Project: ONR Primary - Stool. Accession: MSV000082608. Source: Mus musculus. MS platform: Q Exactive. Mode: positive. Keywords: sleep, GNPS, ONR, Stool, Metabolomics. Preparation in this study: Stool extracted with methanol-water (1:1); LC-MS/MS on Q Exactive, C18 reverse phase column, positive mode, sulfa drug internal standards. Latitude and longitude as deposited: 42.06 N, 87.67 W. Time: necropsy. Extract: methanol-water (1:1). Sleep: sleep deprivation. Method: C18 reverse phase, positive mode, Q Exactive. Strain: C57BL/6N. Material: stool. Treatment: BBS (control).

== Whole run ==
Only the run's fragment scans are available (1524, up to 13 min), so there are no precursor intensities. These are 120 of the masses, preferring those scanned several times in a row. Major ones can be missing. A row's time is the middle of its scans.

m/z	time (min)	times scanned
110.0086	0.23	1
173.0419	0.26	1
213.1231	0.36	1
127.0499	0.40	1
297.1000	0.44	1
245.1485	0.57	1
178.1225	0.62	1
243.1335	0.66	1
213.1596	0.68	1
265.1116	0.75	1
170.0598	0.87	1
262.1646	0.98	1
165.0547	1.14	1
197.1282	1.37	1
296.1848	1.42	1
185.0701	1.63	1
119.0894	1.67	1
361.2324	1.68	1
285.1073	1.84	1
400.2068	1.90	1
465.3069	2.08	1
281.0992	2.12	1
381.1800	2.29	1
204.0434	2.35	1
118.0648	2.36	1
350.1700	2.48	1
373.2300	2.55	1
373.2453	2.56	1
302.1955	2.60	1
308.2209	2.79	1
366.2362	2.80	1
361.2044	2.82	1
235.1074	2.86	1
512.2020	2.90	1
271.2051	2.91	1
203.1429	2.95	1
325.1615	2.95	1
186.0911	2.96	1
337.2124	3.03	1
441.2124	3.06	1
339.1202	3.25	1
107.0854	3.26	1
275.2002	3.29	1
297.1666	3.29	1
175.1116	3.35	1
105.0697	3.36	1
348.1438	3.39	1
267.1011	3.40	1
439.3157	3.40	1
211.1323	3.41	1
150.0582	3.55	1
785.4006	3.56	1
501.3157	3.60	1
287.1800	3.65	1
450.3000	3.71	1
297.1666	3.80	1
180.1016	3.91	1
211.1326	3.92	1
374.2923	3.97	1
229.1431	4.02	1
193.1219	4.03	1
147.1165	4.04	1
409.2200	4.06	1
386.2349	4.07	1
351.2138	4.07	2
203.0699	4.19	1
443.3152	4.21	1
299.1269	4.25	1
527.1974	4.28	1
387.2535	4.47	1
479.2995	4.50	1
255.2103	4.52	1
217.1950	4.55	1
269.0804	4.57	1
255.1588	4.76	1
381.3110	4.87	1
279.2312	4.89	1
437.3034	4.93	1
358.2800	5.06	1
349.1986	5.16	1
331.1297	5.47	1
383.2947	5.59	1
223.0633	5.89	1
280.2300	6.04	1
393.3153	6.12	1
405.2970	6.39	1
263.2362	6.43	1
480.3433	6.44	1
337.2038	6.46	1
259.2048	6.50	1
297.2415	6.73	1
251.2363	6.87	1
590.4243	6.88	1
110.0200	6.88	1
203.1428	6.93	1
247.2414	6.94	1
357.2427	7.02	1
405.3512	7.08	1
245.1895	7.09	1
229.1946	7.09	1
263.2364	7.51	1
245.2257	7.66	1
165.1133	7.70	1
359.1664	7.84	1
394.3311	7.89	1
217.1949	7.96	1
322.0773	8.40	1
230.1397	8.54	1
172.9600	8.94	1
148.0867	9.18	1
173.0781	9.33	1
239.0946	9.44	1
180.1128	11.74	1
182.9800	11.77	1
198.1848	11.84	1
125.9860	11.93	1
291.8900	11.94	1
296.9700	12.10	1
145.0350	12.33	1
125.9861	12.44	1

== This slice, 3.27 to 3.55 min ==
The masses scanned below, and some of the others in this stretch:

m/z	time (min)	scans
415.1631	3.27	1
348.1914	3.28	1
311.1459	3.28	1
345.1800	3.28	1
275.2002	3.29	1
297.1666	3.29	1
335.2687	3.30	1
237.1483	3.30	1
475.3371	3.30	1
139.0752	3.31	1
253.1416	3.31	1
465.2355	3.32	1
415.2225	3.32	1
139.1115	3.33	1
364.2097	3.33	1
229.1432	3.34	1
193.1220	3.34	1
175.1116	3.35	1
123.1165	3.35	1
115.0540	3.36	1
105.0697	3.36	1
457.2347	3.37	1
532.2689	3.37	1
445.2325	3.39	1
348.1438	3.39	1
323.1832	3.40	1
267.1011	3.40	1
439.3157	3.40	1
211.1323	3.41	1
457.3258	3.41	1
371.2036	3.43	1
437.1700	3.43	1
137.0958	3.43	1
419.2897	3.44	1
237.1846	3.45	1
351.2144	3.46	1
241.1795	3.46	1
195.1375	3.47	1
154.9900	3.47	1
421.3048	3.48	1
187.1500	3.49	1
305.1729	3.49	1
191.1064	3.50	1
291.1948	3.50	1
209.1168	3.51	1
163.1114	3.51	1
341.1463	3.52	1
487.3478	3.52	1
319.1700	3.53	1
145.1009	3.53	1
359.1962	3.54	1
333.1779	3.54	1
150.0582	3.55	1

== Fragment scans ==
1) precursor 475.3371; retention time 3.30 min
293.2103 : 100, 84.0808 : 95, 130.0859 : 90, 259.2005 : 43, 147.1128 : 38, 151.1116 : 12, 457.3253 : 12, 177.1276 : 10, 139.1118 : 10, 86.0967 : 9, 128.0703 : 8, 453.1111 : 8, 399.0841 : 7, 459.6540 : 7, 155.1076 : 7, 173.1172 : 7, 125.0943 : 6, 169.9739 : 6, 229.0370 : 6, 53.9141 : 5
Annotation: Neutral losses: H2O to 457.3253. By mass alone: 173.1172 C9H17O3+, 151.1116 C10H15O+, 147.1128 C6H15N2O2+, 139.1118 C9H15O+, 86.0967 C5H12N+, 84.0808 C5H10N+. Often a marker: 84.0808 (lysine or pipecolate immonium); isomers are possible. No confident formula. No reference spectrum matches.

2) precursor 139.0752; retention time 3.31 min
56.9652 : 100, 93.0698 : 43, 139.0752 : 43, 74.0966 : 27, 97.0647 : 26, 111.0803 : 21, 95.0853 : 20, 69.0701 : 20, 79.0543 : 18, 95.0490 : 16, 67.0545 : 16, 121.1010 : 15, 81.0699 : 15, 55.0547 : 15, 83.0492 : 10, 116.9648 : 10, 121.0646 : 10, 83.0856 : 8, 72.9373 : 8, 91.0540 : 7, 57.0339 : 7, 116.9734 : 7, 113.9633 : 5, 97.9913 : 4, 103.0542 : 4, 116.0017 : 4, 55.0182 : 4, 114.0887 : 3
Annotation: The ion is C8H11O2+. Estimated probability 0.93.
Fragment ions: 139.0752 = C8H11O2+ (precursor); 121.0646 = C8H9O+ loss of H2O; 111.0803 = C7H11O+ loss of CO; 103.0542 = C8H7+ loss of 2 H2O; 97.0647 = C6H9O+ loss of C2H2O; 95.0853 = C7H11+ loss of CO2; 95.0490 = C6H7O+ loss of C2H4O; 93.0698 = C7H9+ loss of CH2O2; 91.0540 = C7H7+ loss of CH4O2; 83.0856 = C6H11+ loss of C2O2; 83.0492 = C5H7O+ loss of C3H4O; 81.0699 = C6H9+ loss of C2H2O2; 79.0543 = C6H7+ loss of C2H4O2; 69.0701 = C5H9+ loss of C3H2O2; 67.0545 = C5H7+ loss of C3H4O2; 57.0339 = C3H5O+ loss of C5H6O; 55.0547 = C4H7+ loss of C4H4O2

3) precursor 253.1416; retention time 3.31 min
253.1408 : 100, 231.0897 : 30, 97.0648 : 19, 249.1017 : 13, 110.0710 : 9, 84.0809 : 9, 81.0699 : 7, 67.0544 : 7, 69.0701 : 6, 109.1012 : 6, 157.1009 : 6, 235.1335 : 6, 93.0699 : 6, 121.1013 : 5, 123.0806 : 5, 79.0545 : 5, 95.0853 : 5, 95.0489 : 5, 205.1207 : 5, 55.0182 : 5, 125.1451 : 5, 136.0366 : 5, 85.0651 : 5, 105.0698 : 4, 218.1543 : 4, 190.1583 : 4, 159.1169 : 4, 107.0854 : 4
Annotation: By mass alone: 159.1169 C12H15+, 123.0806 C8H11O+, 121.1013 C9H13+, 110.0710 C5H8N3+, 109.1012 C8H13+, 107.0854 C8H11+, 105.0698 C8H9+, 97.0648 C6H9O+, 95.0853 C7H11+, 95.0489 C6H7O+, 93.0699 C7H9+, 85.0651 C5H9O+, 84.0809 C5H10N+, 81.0699 C6H9+, 69.0701 C5H9+, 67.0544 C5H7+, 55.0182 C3H3O+. Often a marker: 110.0710 (histidine immonium), 84.0809 (lysine or pipecolate immonium); isomers are possible. No confident formula. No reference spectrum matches.

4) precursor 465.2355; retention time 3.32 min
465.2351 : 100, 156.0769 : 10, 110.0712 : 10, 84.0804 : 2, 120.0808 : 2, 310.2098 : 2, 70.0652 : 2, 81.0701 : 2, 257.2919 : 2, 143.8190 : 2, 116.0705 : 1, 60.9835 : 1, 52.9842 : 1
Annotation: Ion formula probably C25H34N2NaO5+. This ion alone may not settle the call.

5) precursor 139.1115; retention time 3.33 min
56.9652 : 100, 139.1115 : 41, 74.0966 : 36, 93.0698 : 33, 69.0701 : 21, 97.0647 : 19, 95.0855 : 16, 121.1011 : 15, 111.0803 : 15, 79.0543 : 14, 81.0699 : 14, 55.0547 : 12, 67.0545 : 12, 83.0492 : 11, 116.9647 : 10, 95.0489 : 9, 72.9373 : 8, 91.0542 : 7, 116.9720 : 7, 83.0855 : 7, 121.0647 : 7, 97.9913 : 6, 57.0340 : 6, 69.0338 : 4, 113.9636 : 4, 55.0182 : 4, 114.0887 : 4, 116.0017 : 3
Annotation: The ion is C9H15O+. Estimated probability 1.00.
Structure candidates, most likely first: Trans,cis-2,6-Nonadienal, CCC=CCCC=CC=O as [M+H]+, p=6%; 4-Hydroxynonenal, CCCCCC(O)C=CC=O as [M+H-H2O]+, p=5%; 2-prop-2-enylcyclohexan-1-one, C=CCC1CCCCC1=O as [M+H]+, p=3%; none of these, p=86%
Fragment ions: 139.1115 = C9H15O+ (precursor); 121.1011 = C9H13+ loss of H2O; 111.0803 = C7H11O+ loss of C2H4; 97.0647 = C6H9O+ loss of C3H6; 95.0855 = C7H11+ loss of C2H4O; 95.0489 = C6H7O+ loss of C3H8; 93.0698 = C7H9+ loss of C2H6O; 91.0542 = C7H7+; 83.0855 = C6H11+ loss of C3H4O; 83.0492 = C5H7O+ loss of C4H8; 81.0699 = C6H9+ loss of C3H6O; 79.0543 = C6H7+ loss of C3H8O; 69.0701 = C5H9+ loss of C4H6O; 69.0338 = C4H5O+ loss of C5H10; 67.0545 = C5H7+ loss of C4H8O; 57.0340 = C3H5O+ loss of C6H10; 55.0547 = C4H7+ loss of C5H8O

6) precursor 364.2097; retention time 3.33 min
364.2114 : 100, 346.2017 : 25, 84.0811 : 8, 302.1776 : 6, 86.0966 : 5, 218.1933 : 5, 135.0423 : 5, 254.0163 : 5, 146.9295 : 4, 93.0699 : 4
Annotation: Candidate ion formulas, none certain: C20H30NO5+, score 0.76. Top candidate: [M+H]+ of C20H29NO5. If C20H30NO5+: fragment formulas: 346.2017 C20H28NO4+, 93.0699 C7H9+, 86.0966 C5H12N+, 84.0811 C5H10N+. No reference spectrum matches.

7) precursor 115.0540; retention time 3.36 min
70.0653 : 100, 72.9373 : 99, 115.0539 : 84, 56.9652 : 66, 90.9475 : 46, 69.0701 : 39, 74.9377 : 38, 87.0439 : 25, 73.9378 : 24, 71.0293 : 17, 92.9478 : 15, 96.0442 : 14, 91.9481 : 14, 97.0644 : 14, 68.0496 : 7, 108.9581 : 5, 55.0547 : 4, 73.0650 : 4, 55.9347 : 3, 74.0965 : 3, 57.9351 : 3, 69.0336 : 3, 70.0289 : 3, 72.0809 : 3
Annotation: No confident formula. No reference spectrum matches.

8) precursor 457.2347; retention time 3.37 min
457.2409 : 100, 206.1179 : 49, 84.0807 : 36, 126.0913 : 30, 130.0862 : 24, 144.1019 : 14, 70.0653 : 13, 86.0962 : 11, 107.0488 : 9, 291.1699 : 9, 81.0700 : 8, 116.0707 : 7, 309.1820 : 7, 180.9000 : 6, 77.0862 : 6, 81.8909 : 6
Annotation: By mass alone: 144.1019 C7H14NO2+, 130.0862 C6H12NO2+, 126.0913 C7H12NO+, 116.0707 C5H10NO2+, 86.0962 C5H12N+, 84.0807 C5H10N+, 81.0700 C6H9+, 70.0653 C4H8N+. Often a marker: 86.0962 (leucine or isoleucine immonium), 84.0807 (lysine or pipecolate immonium), 70.0653 (proline immonium); isomers are possible. No confident formula. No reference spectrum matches.

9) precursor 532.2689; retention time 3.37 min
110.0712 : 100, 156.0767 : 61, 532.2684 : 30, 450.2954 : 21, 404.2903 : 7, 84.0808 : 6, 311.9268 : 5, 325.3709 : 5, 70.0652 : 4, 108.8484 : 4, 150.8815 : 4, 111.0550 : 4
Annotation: By mass alone: 110.0712 C5H8N3+, 84.0808 C5H10N+. Often a marker: 110.0712 (histidine immonium); isomers are possible. No confident formula. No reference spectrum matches.

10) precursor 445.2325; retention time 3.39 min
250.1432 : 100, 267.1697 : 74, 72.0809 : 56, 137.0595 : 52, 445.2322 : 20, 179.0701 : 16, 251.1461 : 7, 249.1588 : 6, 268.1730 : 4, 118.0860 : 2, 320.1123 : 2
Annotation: [M+H]+ of C24H32N2O6; best candidate, uncertain: JBIR-94, COc1cc(CCC(=O)NCCCCNC(=O)CCc2ccc(O)c(OC)c2)ccc1O. Estimated probability 0.70. Class: Phenols.
Structure candidates for C24H32N2O6 [M+H]+, most likely first: JBIR-94, COc1cc(CCC(=O)NCCCCNC(=O)CCc2ccc(O)c(OC)c2)ccc1O, p=70%; none of these, p=30%
Fragment ions: 445.2322 = C24H33N2O6+ (precursor); 267.1697 = C14H23N2O3+; 250.1432 = C14H20NO3+; 249.1588 = C14H21N2O2+; 179.0701 = C10H11O3+; 137.0595 = C8H9O2+; 72.0809 = C4H10N+

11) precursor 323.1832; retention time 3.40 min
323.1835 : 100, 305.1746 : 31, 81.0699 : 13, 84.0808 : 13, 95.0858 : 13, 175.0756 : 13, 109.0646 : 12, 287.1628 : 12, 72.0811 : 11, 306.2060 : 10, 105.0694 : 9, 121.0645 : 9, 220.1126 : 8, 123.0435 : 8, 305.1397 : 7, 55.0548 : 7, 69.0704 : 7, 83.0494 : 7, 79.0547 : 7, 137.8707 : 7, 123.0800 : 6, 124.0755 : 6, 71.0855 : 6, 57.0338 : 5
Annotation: Neutral losses: 2 H2O to 287.1628. By mass alone: 124.0755 C7H10NO+, 109.0646 C7H9O+, 105.0694 C8H9+, 95.0858 C7H11+, 84.0808 C5H10N+, 83.0494 C5H7O+, 81.0699 C6H9+, 79.0547 C6H7+, 72.0811 C4H10N+, 71.0855 C5H11+, 69.0704 C5H9+, 57.0338 C3H5O+, 55.0548 C4H7+. Often a marker: 84.0808 (lysine or pipecolate immonium); isomers are possible. Candidate ion formulas, none certain: C17H24N4NaO+, score 0.08. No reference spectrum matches.

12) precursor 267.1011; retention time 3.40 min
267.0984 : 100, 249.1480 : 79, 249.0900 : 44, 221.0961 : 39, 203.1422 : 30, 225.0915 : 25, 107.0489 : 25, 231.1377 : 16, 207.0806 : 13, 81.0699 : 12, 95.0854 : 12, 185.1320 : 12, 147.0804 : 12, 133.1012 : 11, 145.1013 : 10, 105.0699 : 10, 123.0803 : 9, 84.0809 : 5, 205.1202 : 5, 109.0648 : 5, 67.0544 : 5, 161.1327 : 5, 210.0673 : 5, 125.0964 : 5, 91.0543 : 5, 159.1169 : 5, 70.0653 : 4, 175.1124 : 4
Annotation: Neutral losses: H2O to 249.0900, C2H2O to 225.0915, CH2O2 to 221.0961, C2H4O2 to 207.0806. By mass alone: 159.1169 C12H15+, 145.1013 C11H13+, 133.1012 C10H13+, 125.0964 C8H13O+, 109.0648 C7H9O+, 105.0699 C8H9+, 95.0854 C7H11+, 91.0543 C7H7+, 84.0809 C5H10N+, 81.0699 C6H9+, 70.0653 C4H8N+, 67.0544 C5H7+. No confident formula. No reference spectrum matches.

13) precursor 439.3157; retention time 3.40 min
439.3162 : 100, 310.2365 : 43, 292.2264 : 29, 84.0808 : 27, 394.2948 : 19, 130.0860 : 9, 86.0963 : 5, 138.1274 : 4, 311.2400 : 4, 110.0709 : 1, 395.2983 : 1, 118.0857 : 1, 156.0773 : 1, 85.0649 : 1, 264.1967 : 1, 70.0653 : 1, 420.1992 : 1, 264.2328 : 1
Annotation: Ion formula probably C24H43N2O5+. A better scan would help confirm this. Estimated probability 0.72.
Fragment ions: 439.3162 = C24H43N2O5+ (precursor); 394.2948 = C23H40NO4+ loss of CH3NO; 310.2365 = C18H32NO3+; 292.2264 = C18H30NO2+; 138.1274 = C9H16N+; 130.0860 = C6H12NO2+; 86.0963 = C5H12N+; 84.0808 = C5H10N+

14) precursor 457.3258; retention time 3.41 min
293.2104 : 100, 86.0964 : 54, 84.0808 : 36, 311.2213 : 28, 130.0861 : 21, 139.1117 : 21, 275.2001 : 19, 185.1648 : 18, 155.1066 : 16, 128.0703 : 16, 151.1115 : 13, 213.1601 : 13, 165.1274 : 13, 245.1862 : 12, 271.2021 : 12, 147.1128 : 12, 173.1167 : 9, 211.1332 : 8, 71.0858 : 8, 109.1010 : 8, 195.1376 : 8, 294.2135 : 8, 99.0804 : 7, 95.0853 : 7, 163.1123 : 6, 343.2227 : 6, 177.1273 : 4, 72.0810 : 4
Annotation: Ion formula probably C24H45N2O6+. A better scan would help confirm this. Estimated probability 0.71.
Fragment ions: 343.2227 = C17H31N2O5+; 311.2213 = C18H31O4+; 293.2104 = C18H29O3+; 271.2021 = C14H27N2O3+; 245.1862 = C12H25N2O3+; 213.1601 = C11H21N2O2+; 211.1332 = C12H19O3+; 195.1376 = C12H19O2+; 185.1648 = C10H21N2O+; 173.1167 = C9H17O3+; 165.1274 = C11H17O+; 163.1123 = C11H15O+; 155.1066 = C9H15O2+; 151.1115 = C10H15O+; 147.1128 = C6H15N2O2+; 139.1117 = C9H15O+; 130.0861 = C6H12NO2+; 128.0703 = C6H10NO2+; 109.1010 = C8H13+; 99.0804 = C6H11O+; 95.0853 = C7H11+; 86.0964 = C5H12N+; 84.0808 = C5H10N+; 71.0858 = C5H11+

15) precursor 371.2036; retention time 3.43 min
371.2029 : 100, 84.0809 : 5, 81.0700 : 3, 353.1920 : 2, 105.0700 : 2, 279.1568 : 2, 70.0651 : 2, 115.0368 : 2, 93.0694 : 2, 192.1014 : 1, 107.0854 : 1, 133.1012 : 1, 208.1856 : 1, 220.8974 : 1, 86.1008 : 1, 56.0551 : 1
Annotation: Neutral losses: H2O to 353.1920. By mass alone: 133.1012 C10H13+, 107.0854 C8H11+, 105.0700 C8H9+, 93.0694 C7H9+, 84.0809 C5H10N+, 81.0700 C6H9+, 70.0651 C4H8N+. Often a marker: 84.0809 (lysine or pipecolate immonium), 70.0651 (proline immonium); isomers are possible. No confident formula. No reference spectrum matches.

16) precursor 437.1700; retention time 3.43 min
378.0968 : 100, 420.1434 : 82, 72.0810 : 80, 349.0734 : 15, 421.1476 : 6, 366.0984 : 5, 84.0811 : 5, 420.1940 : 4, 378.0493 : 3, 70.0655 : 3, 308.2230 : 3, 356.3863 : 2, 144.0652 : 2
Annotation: Ion formula probably C24H25N2O6+. Estimated probability 0.82.
Fragment ions: 420.1434 = C24H22NO6+ loss of NH3; 378.0968 = C21H16NO6+ loss of C3H9N; 366.0984 = C20H16NO6+ loss of C4H9N; 84.0811 = C5H10N+; 72.0810 = C4H10N+

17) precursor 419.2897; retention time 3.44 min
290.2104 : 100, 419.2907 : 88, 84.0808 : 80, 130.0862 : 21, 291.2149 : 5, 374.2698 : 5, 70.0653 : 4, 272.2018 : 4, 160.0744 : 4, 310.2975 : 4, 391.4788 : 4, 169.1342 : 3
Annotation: Candidate ion formulas, none certain: C24H39N2O4+, score 0.87. Top candidate: [M+H]+ of C24H38N2O4. If C24H39N2O4+: assigned product ions: 374.2698 C23H36NO3+, 290.2104 C18H28NO2+, 272.2018 C18H26NO+, 130.0862 C6H12NO2+, 84.0808 C5H10N+, 70.0653 C4H8N+. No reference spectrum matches.

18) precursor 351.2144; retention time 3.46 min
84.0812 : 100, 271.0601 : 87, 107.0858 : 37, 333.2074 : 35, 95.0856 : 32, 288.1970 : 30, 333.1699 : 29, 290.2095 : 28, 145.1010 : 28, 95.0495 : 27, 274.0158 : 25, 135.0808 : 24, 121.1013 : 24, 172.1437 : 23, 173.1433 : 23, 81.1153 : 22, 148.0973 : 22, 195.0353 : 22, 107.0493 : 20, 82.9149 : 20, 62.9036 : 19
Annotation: By mass alone: 172.1437 C8H18N3O+, 148.0973 C6H14NO3+, 145.1010 C11H13+, 135.0808 C9H11O+, 121.1013 C9H13+, 107.0858 C8H11+, 107.0493 C7H7O+, 95.0856 C7H11+, 95.0495 C6H7O+, 84.0812 C5H10N+. Often a marker: 84.0812 (lysine or pipecolate immonium); isomers are possible. No confident formula. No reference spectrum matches.

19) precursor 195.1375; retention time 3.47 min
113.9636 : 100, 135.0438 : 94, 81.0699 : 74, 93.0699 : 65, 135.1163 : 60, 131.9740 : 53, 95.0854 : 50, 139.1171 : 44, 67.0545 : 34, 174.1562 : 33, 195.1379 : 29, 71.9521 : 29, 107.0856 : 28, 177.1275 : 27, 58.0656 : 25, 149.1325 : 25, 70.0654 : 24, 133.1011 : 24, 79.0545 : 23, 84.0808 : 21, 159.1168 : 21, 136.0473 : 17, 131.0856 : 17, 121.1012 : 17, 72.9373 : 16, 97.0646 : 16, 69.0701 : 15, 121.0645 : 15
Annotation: Neutral losses: H2O to 177.1275, 2 H2O to 159.1168, CH2O2 to 149.1325, C2H4O2 to 135.1163. By mass alone: 149.1325 C11H17+, 135.1163 C10H15+, 133.1011 C10H13+, 121.1012 C9H13+, 107.0856 C8H11+, 97.0646 C6H9O+, 95.0854 C7H11+, 93.0699 C7H9+, 81.0699 C6H9+, 79.0545 C6H7+, 69.0701 C5H9+, 67.0545 C5H7+, 58.0656 C3H8N+. No confident formula. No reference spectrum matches.

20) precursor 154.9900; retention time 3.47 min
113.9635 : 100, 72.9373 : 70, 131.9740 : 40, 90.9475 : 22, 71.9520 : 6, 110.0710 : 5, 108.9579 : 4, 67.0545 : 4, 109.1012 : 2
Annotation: Likely inorganic or metal-containing ion. Estimated probability 0.80.

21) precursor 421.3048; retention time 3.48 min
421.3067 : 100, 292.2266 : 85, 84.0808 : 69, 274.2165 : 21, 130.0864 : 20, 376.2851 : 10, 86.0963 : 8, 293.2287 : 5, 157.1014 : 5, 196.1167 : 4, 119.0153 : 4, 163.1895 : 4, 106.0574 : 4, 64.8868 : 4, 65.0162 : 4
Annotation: Ion formula probably C24H41N2O4+. Estimated probability 0.73.
Fragment ions: 421.3067 = C24H41N2O4+ (precursor); 376.2851 = C23H38NO3+ loss of CH3NO; 292.2266 = C18H30NO2+; 274.2165 = C18H28NO+; 157.1014 = C12H13+; 130.0864 = C6H12NO2+; 86.0963 = C5H12N+; 84.0808 = C5H10N+

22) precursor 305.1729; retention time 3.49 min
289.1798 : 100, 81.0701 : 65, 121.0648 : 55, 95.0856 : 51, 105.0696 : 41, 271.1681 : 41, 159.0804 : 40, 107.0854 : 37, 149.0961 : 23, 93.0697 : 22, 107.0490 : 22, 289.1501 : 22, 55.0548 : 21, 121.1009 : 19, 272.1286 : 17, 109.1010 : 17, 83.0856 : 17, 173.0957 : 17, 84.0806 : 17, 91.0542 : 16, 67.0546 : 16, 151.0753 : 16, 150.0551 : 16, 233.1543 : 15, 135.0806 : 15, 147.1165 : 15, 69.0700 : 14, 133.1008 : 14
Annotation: By mass alone: 149.0961 C10H13O+, 147.1165 C11H15+, 135.0806 C9H11O+, 133.1008 C10H13+, 121.1009 C9H13+, 121.0648 C8H9O+, 109.1010 C8H13+, 107.0854 C8H11+, 107.0490 C7H7O+, 105.0696 C8H9+, 95.0856 C7H11+, 93.0697 C7H9+, 91.0542 C7H7+, 84.0806 C5H10N+, 83.0856 C6H11+, 81.0701 C6H9+, 69.0700 C5H9+, 67.0546 C5H7+, 55.0548 C4H7+. Often a marker: 91.0542 (benzyl or tropylium), 84.0806 (lysine or pipecolate immonium); isomers are possible. No confident formula. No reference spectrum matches.

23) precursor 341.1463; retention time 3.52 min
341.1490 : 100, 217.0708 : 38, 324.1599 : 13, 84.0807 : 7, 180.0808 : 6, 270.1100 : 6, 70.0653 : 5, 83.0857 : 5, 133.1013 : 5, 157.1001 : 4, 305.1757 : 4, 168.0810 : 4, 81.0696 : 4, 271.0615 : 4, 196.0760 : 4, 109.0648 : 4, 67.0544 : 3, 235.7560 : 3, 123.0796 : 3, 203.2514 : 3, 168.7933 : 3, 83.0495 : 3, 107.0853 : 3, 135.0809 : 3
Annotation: By mass alone: 135.0809 C9H11O+, 133.1013 C10H13+, 109.0648 C7H9O+, 107.0853 C8H11+, 84.0807 C5H10N+, 83.0857 C6H11+, 83.0495 C5H7O+, 81.0696 C6H9+, 70.0653 C4H8N+, 67.0544 C5H7+. Often a marker: 84.0807 (lysine or pipecolate immonium); isomers are possible. No confident formula. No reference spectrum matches.

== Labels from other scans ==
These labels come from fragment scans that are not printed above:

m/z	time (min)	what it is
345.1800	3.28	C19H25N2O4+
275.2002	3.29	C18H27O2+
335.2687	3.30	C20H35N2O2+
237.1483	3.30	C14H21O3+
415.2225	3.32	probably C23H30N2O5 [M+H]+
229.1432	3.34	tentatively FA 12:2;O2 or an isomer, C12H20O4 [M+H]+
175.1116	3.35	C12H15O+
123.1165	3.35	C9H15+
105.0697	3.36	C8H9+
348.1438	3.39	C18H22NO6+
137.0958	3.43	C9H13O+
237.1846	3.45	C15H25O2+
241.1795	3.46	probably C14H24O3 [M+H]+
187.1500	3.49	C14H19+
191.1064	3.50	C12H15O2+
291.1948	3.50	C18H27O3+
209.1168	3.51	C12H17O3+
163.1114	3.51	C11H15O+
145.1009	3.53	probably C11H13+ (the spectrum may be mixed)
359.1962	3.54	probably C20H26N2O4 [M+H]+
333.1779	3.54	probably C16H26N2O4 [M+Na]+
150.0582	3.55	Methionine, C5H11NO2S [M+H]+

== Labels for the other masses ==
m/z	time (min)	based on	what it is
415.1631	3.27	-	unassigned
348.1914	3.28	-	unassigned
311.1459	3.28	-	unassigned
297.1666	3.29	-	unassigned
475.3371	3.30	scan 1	unassigned
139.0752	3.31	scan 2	C8H11O2+
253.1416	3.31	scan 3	unassigned
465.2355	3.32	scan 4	tentatively C25H34N2NaO5+
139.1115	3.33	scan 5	C9H15O+
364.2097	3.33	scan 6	unassigned
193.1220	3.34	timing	probably [M+H-2H2O]+ of the molecule that gives 229.1432 (tentatively FA 12:2;O2 or an isomer)
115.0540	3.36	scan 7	unassigned
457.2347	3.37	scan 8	unassigned
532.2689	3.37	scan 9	unassigned
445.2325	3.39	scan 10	tentatively JBIR-94, C24H32N2O6 [M+H]+
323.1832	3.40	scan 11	unassigned
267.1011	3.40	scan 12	unassigned
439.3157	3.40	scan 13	tentatively C24H43N2O5+
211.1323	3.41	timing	probably [M+H-H2O]+ of the molecule that gives 229.1432 (tentatively FA 12:2;O2 or an isomer)
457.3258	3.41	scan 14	tentatively C24H45N2O6+
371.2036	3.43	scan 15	unassigned
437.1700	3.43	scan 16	tentatively C24H25N2O6+
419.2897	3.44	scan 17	unassigned
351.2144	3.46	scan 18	unassigned
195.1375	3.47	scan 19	unassigned
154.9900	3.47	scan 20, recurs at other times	probably an inorganic or metal-containing ion (perhaps background, or a peak's tail)
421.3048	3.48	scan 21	tentatively C24H41N2O4+
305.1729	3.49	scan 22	unassigned
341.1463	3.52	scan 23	unassigned
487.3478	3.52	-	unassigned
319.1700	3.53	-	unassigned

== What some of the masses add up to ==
- At 3.34 min, 3 masses probably come from one molecule, tentatively FA 12:2;O2 or an isomer (C12H20O4): 229.1432 [M+H]+, 211.1323 [M+H-H2O]+ and 193.1220 [M+H-2H2O]+.